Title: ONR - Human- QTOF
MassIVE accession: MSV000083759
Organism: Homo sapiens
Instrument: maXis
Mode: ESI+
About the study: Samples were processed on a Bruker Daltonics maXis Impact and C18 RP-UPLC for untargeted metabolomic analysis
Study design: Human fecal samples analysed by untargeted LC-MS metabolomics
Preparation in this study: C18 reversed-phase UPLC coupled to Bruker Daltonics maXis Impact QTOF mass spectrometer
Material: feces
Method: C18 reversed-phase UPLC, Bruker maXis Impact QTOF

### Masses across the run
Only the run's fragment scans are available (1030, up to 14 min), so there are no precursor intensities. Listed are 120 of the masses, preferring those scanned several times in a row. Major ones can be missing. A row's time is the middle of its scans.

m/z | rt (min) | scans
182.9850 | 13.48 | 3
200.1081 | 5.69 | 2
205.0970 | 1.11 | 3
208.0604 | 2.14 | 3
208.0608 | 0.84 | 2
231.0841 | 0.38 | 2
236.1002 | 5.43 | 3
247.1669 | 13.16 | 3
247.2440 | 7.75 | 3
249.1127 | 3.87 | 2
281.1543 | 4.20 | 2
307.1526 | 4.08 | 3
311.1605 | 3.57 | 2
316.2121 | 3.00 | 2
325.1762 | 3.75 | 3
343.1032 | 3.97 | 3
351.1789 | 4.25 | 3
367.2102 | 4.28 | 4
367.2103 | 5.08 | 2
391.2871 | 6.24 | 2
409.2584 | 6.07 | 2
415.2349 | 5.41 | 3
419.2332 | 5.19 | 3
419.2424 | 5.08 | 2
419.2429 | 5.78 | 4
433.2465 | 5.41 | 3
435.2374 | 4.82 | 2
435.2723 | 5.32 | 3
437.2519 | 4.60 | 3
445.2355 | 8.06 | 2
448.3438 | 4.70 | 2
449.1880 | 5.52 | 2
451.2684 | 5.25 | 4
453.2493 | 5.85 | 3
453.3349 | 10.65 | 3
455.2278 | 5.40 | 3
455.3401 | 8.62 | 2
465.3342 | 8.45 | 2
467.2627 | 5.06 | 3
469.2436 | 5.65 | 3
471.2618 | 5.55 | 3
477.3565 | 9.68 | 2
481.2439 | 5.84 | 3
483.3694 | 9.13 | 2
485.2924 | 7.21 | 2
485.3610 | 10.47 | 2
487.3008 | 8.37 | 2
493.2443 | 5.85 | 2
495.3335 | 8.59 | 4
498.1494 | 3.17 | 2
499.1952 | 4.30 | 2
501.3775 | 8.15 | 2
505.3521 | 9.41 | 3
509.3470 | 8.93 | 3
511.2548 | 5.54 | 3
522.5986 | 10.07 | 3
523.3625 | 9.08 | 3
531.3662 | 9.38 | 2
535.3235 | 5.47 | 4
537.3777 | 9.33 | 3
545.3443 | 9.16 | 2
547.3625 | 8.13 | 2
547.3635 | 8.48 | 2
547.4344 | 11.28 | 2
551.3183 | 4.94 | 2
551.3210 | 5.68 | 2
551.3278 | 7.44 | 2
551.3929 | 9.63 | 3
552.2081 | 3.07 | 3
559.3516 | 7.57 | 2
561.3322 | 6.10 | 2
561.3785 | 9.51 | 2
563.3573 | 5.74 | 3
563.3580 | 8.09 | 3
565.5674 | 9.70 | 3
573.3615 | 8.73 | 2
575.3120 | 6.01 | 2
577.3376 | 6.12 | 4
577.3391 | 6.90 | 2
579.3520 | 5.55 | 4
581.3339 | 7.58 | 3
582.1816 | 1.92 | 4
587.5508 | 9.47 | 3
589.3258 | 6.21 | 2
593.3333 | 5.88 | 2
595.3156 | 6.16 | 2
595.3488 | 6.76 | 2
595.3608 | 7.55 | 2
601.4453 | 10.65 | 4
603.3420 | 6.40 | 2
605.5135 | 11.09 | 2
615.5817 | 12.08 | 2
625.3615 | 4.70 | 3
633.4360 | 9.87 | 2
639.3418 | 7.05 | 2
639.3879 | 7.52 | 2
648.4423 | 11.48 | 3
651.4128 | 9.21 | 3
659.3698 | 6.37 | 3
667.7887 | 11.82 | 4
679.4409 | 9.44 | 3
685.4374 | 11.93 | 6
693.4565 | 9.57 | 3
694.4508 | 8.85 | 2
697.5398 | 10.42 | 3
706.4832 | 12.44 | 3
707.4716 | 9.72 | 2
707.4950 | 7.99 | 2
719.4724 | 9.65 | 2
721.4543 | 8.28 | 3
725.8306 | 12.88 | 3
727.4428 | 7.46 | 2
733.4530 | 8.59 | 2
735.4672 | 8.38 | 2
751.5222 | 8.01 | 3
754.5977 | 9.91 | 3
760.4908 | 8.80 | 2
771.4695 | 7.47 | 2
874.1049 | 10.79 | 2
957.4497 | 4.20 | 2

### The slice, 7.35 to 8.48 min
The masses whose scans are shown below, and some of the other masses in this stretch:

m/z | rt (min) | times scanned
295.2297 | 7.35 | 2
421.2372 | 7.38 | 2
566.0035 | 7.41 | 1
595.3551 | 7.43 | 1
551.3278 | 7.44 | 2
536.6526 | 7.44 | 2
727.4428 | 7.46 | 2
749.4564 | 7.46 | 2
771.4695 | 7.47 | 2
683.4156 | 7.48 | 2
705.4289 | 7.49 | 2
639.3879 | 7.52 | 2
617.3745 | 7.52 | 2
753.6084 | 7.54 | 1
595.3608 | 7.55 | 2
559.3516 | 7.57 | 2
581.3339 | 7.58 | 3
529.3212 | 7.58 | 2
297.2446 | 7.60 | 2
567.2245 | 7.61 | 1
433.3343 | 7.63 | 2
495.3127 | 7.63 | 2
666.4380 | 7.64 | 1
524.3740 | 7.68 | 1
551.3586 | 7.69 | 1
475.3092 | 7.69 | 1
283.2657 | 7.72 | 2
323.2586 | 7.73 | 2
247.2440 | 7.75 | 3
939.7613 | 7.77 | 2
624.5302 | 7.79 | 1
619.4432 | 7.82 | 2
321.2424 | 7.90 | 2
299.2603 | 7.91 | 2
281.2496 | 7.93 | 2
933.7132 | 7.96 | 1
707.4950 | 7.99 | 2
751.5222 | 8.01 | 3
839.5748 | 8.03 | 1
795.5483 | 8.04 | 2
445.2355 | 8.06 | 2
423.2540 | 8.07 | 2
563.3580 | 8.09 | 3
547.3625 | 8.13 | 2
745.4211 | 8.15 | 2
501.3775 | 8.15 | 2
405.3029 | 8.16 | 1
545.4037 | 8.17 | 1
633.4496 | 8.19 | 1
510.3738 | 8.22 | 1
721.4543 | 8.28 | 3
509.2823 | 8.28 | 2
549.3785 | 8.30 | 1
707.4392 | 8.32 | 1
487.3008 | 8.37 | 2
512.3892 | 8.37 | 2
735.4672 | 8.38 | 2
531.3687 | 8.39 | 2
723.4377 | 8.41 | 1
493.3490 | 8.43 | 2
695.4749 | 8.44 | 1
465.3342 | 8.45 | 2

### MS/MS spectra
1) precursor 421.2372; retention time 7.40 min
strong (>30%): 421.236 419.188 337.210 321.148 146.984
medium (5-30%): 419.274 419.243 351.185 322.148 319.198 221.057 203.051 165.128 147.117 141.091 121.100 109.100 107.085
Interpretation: Tentatively Tri(butoxyethyl)phosphate, CCCCOCCOP(=O)(OCCOCCCC)OCCOCCCC or a related isomer (C18H39O7P, [M+Na]+).
Annotated peaks: 141.091 = C8H13O2+; 147.117 = C11H15+; 165.128 = C11H17O+; 321.148 = C12H27NaO6P+; 421.236 = C18H39NaO7P+ precursor
Chance of each structure for C18H39O7P [M+Na]+: Tri(butoxyethyl)phosphate, CCCCOCCOP(=O)(OCCOCCCC)OCCOCCCC: 0.43; tris[2-(2-methylpropoxy)ethyl] phosphate, CC(C)COCCOP(=O)(OCCOCC(C)C)OCCOCC(C)C: 0.16; tris[2-[(2-methylpropan-2-yl)oxy]ethyl] phosphate, CC(C)(C)OCCOP(=O)(OCCOC(C)(C)C)OCCOC(C)(C)C: 0.06; tris[1-(2-methylpropoxy)ethyl] phosphate, CC(C)COC(C)OP(=O)(OC(C)OCC(C)C)OC(C)OCC(C)C: 0.04; other: 0.31

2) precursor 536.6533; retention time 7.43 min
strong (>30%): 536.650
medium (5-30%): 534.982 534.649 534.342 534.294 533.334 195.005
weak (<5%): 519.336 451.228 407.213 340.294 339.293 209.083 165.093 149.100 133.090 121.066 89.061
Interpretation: Low-mass fragments fit 89.061 C4H9O2+.

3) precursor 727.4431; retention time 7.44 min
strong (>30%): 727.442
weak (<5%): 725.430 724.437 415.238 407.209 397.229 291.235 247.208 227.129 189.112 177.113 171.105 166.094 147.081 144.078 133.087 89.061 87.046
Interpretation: Low-mass fragments fit 89.061 C4H9O2+, 87.046 C4H7O2+.

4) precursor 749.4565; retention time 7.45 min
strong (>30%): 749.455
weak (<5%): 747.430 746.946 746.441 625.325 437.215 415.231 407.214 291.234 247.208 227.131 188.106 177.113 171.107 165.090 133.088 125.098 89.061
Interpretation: Best ion formula, uncertain: C41H65O12+. This scan alone may not settle the call.
Annotated peaks: 125.098 = C8H13O+; 165.090 = C10H13O2+; 227.131 = C12H19O4+; 247.208 = C17H27O+; 291.234 = C19H31O2+; 415.231 = C21H35O8+; 437.215 = C23H33O8+; 625.325 = C32H49O12+; 749.455 = C41H65O12+ precursor

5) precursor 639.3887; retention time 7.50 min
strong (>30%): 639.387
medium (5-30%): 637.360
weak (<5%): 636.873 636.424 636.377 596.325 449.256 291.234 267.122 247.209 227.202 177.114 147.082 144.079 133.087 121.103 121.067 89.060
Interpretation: Low-mass fragments fit 121.103 C9H13+, 89.060 C4H9O2+.

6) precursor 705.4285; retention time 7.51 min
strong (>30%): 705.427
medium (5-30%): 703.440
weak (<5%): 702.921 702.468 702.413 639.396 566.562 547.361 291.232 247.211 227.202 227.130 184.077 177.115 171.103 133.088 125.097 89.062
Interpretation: Low-mass fragments fit 89.062 C4H9O2+.

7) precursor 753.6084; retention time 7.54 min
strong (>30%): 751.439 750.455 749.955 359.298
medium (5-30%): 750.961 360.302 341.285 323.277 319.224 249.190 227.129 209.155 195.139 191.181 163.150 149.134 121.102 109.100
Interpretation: Composition C48H81O6+; not identified further.

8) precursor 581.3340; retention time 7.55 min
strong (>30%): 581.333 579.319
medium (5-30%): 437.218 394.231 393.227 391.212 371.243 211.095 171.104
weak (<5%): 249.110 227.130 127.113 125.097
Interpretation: Composition C29H50NaO10+; not identified further. Likely class: Glycerolipids.
Annotated peaks: 125.097 = C8H13O+; 127.113 = C8H15O+; 171.104 = C9H15O3+; 227.130 = C12H19O4+; 249.110 = C12H18NaO4+; 391.212 = C20H32NaO6+; 437.218 = C21H34NaO8+; 581.333 = C29H50NaO10+ precursor

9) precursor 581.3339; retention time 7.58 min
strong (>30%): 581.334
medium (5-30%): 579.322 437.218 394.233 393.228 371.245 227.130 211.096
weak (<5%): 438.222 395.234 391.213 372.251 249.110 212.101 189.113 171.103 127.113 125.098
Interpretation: Best ion formula, uncertain: C29H50NaO10+.
Annotated peaks: 125.098 = C8H13O+; 127.113 = C8H15O+; 171.103 = C9H15O3+; 189.113 = C9H17O4+; 227.130 = C12H19O4+; 391.213 = C20H32NaO6+; 437.218 = C21H34NaO8+; 581.334 = C29H50NaO10+ precursor

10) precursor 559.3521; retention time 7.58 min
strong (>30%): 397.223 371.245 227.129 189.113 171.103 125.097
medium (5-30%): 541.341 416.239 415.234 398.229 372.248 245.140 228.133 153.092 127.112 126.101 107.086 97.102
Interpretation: Best ion formula, uncertain: C29H51O10+.
Annotated peaks: 97.102 = C7H13+; 107.086 = C8H11+; 125.097 = C8H13O+; 127.112 = C8H15O+; 153.092 = C9H13O2+; 171.103 = C9H15O3+; 189.113 = C9H17O4+; 227.129 = C12H19O4+; 245.140 = C12H21O5+; 371.245 = C20H35O6+; 397.223 = C21H33O7+; 415.234 = C21H35O8+; 541.341 = C29H49O9+ loss of H2O

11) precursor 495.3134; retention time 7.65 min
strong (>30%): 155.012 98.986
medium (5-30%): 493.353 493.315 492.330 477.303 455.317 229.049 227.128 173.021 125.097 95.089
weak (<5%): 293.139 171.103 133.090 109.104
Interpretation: Best ion formula, uncertain: C24H48O8P+. This scan alone may not settle the call.
Annotated peaks: 98.986 = H4O4P+; 125.097 = C8H13O+; 171.103 = C9H15O3+; 173.021 = C3H10O6P+; 227.128 = C12H19O4+; 477.303 = C24H46O7P+ loss of H2O

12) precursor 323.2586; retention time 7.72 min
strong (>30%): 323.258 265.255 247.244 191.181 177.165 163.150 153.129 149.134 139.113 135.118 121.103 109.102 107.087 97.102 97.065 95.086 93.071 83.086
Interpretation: Best ion formula, uncertain: C18H36NaO3+. This scan alone may not settle the call.
Annotated peaks: 83.086 = C6H11+; 93.071 = C7H9+; 95.086 = C7H11+; 97.065 = C6H9O+; 97.102 = C7H13+; 107.087 = C8H11+; 109.102 = C8H13+; 121.103 = C9H13+; 135.118 = C10H15+; 139.113 = C9H15O+; 149.134 = C11H17+; 153.129 = C10H17O+; 163.150 = C12H19+; 177.165 = C13H21+; 247.244 = C18H31+; 265.255 = C18H33O+; 323.258 = C18H36NaO3+ precursor
Chance of each structure for C18H36O3 [M+Na]+: 18-hydroxyoctadecanoic acid, O=C(O)CCCCCCCCCCCCCCCCCO: 0.15; 10(S)-Hydroxyoctadecanoic acid, CCCCCCCCC(O)CCCCCCCCC(=O)O: 0.07; 9-hydroxy-octadecanoate, CCCCCCCCCC(O)CCCCCCCC(=O)O: 0.03; other: 0.75

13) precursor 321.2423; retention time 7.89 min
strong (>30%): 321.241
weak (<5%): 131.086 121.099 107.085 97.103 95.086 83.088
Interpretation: [M+Na]+ of C18H34O3; best candidate, uncertain: 10-Oxooctadecanoic acid, CCCCCCCCC(=O)CCCCCCCCC(=O)O. This ion alone may not settle the call.
Annotated peaks: 95.086 = C7H11+; 97.103 = C7H13+; 131.086 = C10H11+; 321.241 = C18H34NaO3+ precursor

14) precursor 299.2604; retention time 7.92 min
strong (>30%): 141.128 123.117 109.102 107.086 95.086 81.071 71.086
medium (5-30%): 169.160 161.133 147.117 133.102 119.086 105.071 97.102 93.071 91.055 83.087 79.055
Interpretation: Comes out with scan 13, and together they fit one molecule, C18H34O3, as [M+Na]+ there and [M+H]+ here. [M+H]+ of C18H34O3; best candidate, uncertain: 10-Oxooctadecanoic acid, CCCCCCCCC(=O)CCCCCCCCC(=O)O.
Annotated peaks: 71.086 = C5H11+; 79.055 = C6H7+; 81.071 = C6H9+; 83.087 = C6H11+; 91.055 = C7H7+; 93.071 = C7H9+; 95.086 = C7H11+; 97.102 = C7H13+; 105.071 = C8H9+; 107.086 = C8H11+; 109.102 = C8H13+; 119.086 = C9H11+; 123.117 = C9H15+; 133.102 = C10H13+; 141.128 = C9H17O+; 147.117 = C11H15+; 161.133 = C12H17+; 169.160 = C11H21O+
Chance of each structure for C18H34O3 [M+H]+: 10-Oxooctadecanoic acid, CCCCCCCCC(=O)CCCCCCCCC(=O)O: 0.65; other: 0.35

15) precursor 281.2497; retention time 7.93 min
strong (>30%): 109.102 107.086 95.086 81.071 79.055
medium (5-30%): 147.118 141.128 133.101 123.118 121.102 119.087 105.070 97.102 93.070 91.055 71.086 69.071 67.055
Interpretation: Tentatively the lipid FA 18:1;O (C18H34O3, [M+H-H2O]+).
Annotated peaks: 67.055 = C5H7+; 69.071 = C5H9+; 71.086 = C5H11+; 79.055 = C6H7+; 81.071 = C6H9+; 91.055 = C7H7+; 93.070 = C7H9+; 95.086 = C7H11+; 97.102 = C7H13+; 105.070 = C8H9+; 107.086 = C8H11+; 109.102 = C8H13+; 119.087 = C9H11+; 121.102 = C9H13+; 123.118 = C9H15+; 133.101 = C10H13+; 141.128 = C9H17O+; 147.118 = C11H15+

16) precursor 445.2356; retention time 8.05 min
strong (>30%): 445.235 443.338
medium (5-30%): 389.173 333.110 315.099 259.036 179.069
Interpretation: Best ion formula, uncertain: C20H39NaO7P+.

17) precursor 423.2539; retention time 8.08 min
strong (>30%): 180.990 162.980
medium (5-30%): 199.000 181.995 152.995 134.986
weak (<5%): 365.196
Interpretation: [M+H]+ of C20H39O7P; best candidate, uncertain: dibutyl 2-dibutoxyphosphorylbutanedioate, CCCCOC(=O)CC(C(=O)OCCCC)P(=O)(OCCCC)OCCCC. This scan alone may not settle the call.
Annotated peaks: 134.986 = C3H4O4P+; 152.995 = C3H6O5P+; 162.980 = C4H4O5P+; 180.990 = C4H6O6P+; 199.000 = C4H8O7P+
Chance of each structure for C20H39O7P [M+H]+: dibutyl 2-dibutoxyphosphorylbutanedioate, CCCCOC(=O)CC(C(=O)OCCCC)P(=O)(OCCCC)OCCCC: 0.57; other: 0.43

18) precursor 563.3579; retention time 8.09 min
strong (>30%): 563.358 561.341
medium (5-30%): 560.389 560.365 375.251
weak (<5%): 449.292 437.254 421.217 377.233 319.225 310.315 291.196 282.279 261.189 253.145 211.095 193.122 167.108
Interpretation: Best ion formula, uncertain: C30H52NaO8+. This scan alone may not settle the call.

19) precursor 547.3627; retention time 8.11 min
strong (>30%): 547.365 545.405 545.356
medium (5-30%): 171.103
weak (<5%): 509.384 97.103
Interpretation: Best ion formula, uncertain: C30H52NaO7+. This scan alone may not settle the call.

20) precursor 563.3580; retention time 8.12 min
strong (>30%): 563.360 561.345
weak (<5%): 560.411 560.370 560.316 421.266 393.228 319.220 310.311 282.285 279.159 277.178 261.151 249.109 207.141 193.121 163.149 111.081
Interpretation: Best ion formula, uncertain: C30H52NaO8+. This scan alone may not settle the call.

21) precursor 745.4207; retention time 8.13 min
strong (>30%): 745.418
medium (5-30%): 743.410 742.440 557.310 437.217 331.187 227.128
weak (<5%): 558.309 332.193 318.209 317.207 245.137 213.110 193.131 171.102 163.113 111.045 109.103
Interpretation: Low-mass fragments fit 109.103 C8H13+.

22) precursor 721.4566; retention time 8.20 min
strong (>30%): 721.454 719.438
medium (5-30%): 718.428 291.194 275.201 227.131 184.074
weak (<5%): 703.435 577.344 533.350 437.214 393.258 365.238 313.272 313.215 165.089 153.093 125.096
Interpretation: Unassigned.

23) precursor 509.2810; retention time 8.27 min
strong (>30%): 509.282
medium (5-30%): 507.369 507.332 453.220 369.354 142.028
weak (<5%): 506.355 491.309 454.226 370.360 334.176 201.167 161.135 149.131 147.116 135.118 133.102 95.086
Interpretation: Best ion formula, uncertain: C29H43NaO4P+. This ion alone may not settle the call.

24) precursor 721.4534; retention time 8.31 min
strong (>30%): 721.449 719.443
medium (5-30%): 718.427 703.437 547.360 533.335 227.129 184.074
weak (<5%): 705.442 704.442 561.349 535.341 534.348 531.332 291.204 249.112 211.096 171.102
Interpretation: No annotation.

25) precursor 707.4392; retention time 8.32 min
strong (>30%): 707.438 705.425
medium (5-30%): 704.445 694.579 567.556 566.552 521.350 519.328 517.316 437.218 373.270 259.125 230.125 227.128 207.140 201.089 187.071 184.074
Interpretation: Unassigned.

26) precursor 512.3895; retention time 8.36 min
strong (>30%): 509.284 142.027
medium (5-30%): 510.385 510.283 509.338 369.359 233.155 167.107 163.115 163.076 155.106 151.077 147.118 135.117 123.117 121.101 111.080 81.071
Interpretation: C29H55NO4P+; most likely C29H54NO4P as [M+H]+. No structure assigned. This scan alone may not settle the call.
Annotated peaks: 81.071 = C6H9+; 111.080 = C7H11O+; 121.101 = C9H13+; 123.117 = C9H15+; 135.117 = C10H15+; 142.027 = C2H9NO4P+; 147.118 = C11H15+
Chance of each structure for C29H54NO4P [M+H]+: CC(C)CCCC(C)C1CCC2C3CCC4CC(OP(=O)(O)OCCN)CCC4(C)C3CCC12C (in silico): 0.12; other: 0.88

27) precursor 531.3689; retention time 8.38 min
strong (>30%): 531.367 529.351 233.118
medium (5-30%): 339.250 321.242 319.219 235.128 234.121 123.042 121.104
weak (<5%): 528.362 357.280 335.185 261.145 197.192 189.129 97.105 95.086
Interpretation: Composition C30H52NaO6+; not identified further. This scan alone may not settle the call.

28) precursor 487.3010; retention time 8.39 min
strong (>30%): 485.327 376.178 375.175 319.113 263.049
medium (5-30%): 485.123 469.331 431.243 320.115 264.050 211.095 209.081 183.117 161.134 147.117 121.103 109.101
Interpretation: [M+H]+ of C29H43O4P; best candidate, uncertain: CC(C)(C)c1cc2c(c(C(C)(C)C)c1)OP(=O)(O)Oc1c(cc(C(C)(C)C)cc1C(C)(C)C)C2.
Annotated peaks: 109.101 = C8H13+; 121.103 = C9H13+; 147.117 = C11H15+; 161.134 = C12H17+; 183.117 = C14H15+; 319.113 = C17H20O4P+; 375.175 = C21H28O4P+
Chance of each structure for C29H43O4P [M+H]+: CC(C)(C)c1cc2c(c(C(C)(C)C)c1)OP(=O)(O)Oc1c(cc(C(C)(C)C)cc1C(C)(C)C)C2: 0.55; other: 0.45

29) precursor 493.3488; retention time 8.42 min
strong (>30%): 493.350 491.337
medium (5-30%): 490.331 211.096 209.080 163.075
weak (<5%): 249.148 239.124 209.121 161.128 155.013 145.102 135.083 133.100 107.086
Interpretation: Ranked ion formulas (unconfirmed): C24H49N2O8+, score 0.17.

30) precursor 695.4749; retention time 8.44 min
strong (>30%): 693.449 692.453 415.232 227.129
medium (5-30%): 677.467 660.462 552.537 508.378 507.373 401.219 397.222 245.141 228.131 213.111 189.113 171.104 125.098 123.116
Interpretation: Mass differences fit H2O to 677.467. Ranked ion formulas (unconfirmed): C37H68NaO10+, score 0.45.

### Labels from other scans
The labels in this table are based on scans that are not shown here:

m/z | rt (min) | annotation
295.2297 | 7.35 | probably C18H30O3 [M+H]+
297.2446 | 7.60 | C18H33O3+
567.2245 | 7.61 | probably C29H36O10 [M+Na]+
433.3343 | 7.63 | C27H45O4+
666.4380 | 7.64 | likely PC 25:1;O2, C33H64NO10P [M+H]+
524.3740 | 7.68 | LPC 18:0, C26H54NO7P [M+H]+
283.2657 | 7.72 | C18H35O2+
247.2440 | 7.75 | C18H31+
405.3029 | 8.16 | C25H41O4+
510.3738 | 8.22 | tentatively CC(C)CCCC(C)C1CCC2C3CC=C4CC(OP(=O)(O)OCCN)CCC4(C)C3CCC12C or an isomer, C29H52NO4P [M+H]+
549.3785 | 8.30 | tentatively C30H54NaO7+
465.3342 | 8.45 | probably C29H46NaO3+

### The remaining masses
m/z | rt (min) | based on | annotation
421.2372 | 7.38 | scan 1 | tentatively Tri(butoxyethyl)phosphate or an isomer, C18H39O7P [M+Na]+, usually a lab contaminant
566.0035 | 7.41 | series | probably a PEG-type polymer or detergent, in a series 44.026 Da apart in neutral mass
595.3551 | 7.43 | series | probably a PEG-type polymer or detergent, in a series 44.026 Da apart in neutral mass
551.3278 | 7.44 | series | probably a PEG-type polymer or detergent, in a series 44.026 Da apart in neutral mass
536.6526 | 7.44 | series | probably a PEG-type polymer or detergent, in a series 44.026 Da apart in neutral mass
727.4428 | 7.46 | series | probably a PEG-type polymer or detergent, in a series 44.026 Da apart in neutral mass
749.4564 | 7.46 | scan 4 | tentatively C41H65O12+, in a PEG-type series, so probably a contaminant
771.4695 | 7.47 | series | probably a PEG-type polymer or detergent, in a series 44.026 Da apart in neutral mass
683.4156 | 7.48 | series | probably a PEG-type polymer or detergent, in a series 44.026 Da apart in neutral mass
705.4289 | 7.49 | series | probably a PEG-type polymer or detergent, in a series 44.026 Da apart in neutral mass
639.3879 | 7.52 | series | probably a PEG-type polymer or detergent, in a series 44.026 Da apart in neutral mass
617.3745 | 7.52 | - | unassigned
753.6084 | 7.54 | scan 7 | probably C48H81O6+
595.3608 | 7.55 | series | probably a PEG-type polymer or detergent, in a series 44.026 Da apart in neutral mass
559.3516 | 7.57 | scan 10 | tentatively C29H51O10+
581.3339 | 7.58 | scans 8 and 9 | C29H50NaO10+
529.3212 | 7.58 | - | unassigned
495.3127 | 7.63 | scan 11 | tentatively C24H48O8P+
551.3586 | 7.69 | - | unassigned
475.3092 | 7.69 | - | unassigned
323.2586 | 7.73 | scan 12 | tentatively C18H36NaO3+
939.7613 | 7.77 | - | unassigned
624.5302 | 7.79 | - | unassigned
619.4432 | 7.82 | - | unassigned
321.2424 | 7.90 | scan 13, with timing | probably [M+Na]+ of the molecule that gives 299.2603 (tentatively 10-Oxooctadecanoic acid)
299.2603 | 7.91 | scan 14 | tentatively 10-Oxooctadecanoic acid, C18H34O3 [M+H]+
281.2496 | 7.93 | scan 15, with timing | probably [M+H-H2O]+ of the molecule that gives 299.2603 (tentatively 10-Oxooctadecanoic acid)
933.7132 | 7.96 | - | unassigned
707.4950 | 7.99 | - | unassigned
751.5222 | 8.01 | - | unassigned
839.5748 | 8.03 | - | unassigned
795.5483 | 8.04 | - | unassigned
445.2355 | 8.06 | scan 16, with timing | probably [M+Na]+ of the molecule that gives 423.2540 (tentatively dibutyl 2-dibutoxyphosphorylbutanedioate), usually a lab contaminant
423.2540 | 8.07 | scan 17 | tentatively dibutyl 2-dibutoxyphosphorylbutanedioate, C20H39O7P [M+H]+, usually a lab contaminant
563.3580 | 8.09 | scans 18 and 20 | tentatively C30H52NaO8+
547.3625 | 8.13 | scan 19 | tentatively C30H52NaO7+
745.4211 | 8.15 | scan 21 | unassigned
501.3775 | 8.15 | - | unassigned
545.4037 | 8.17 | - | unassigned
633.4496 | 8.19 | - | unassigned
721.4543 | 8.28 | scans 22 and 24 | unassigned
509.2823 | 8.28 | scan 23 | tentatively C29H43NaO4P+
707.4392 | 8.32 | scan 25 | unassigned
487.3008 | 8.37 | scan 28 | tentatively CC(C)(C)c1cc2c(c(C(C)(C)C)c1)OP(=O)(O)Oc1c(cc(C(C)(C)C)cc1C(C)(C)C)C2, C29H43O4P [M+H]+, usually a lab contaminant
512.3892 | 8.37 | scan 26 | probably C29H54NO4P [M+H]+
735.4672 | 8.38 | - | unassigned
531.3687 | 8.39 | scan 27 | probably C30H52NaO6+
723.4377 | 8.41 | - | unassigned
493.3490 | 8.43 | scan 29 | unassigned
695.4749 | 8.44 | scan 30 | unassigned

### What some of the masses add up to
- At 7.91 min, 3 masses probably come from one molecule, tentatively 10-Oxooctadecanoic acid (C18H34O3): 299.2603 [M+H]+, 321.2424 [M+Na]+ and 281.2496 [M+H-H2O]+.
- At 8.07 min, 2 masses probably come from one molecule, tentatively dibutyl 2-dibutoxyphosphorylbutanedioate (C20H39O7P), usually a lab contaminant: 423.2540 [M+H]+ and 445.2355 [M+Na]+.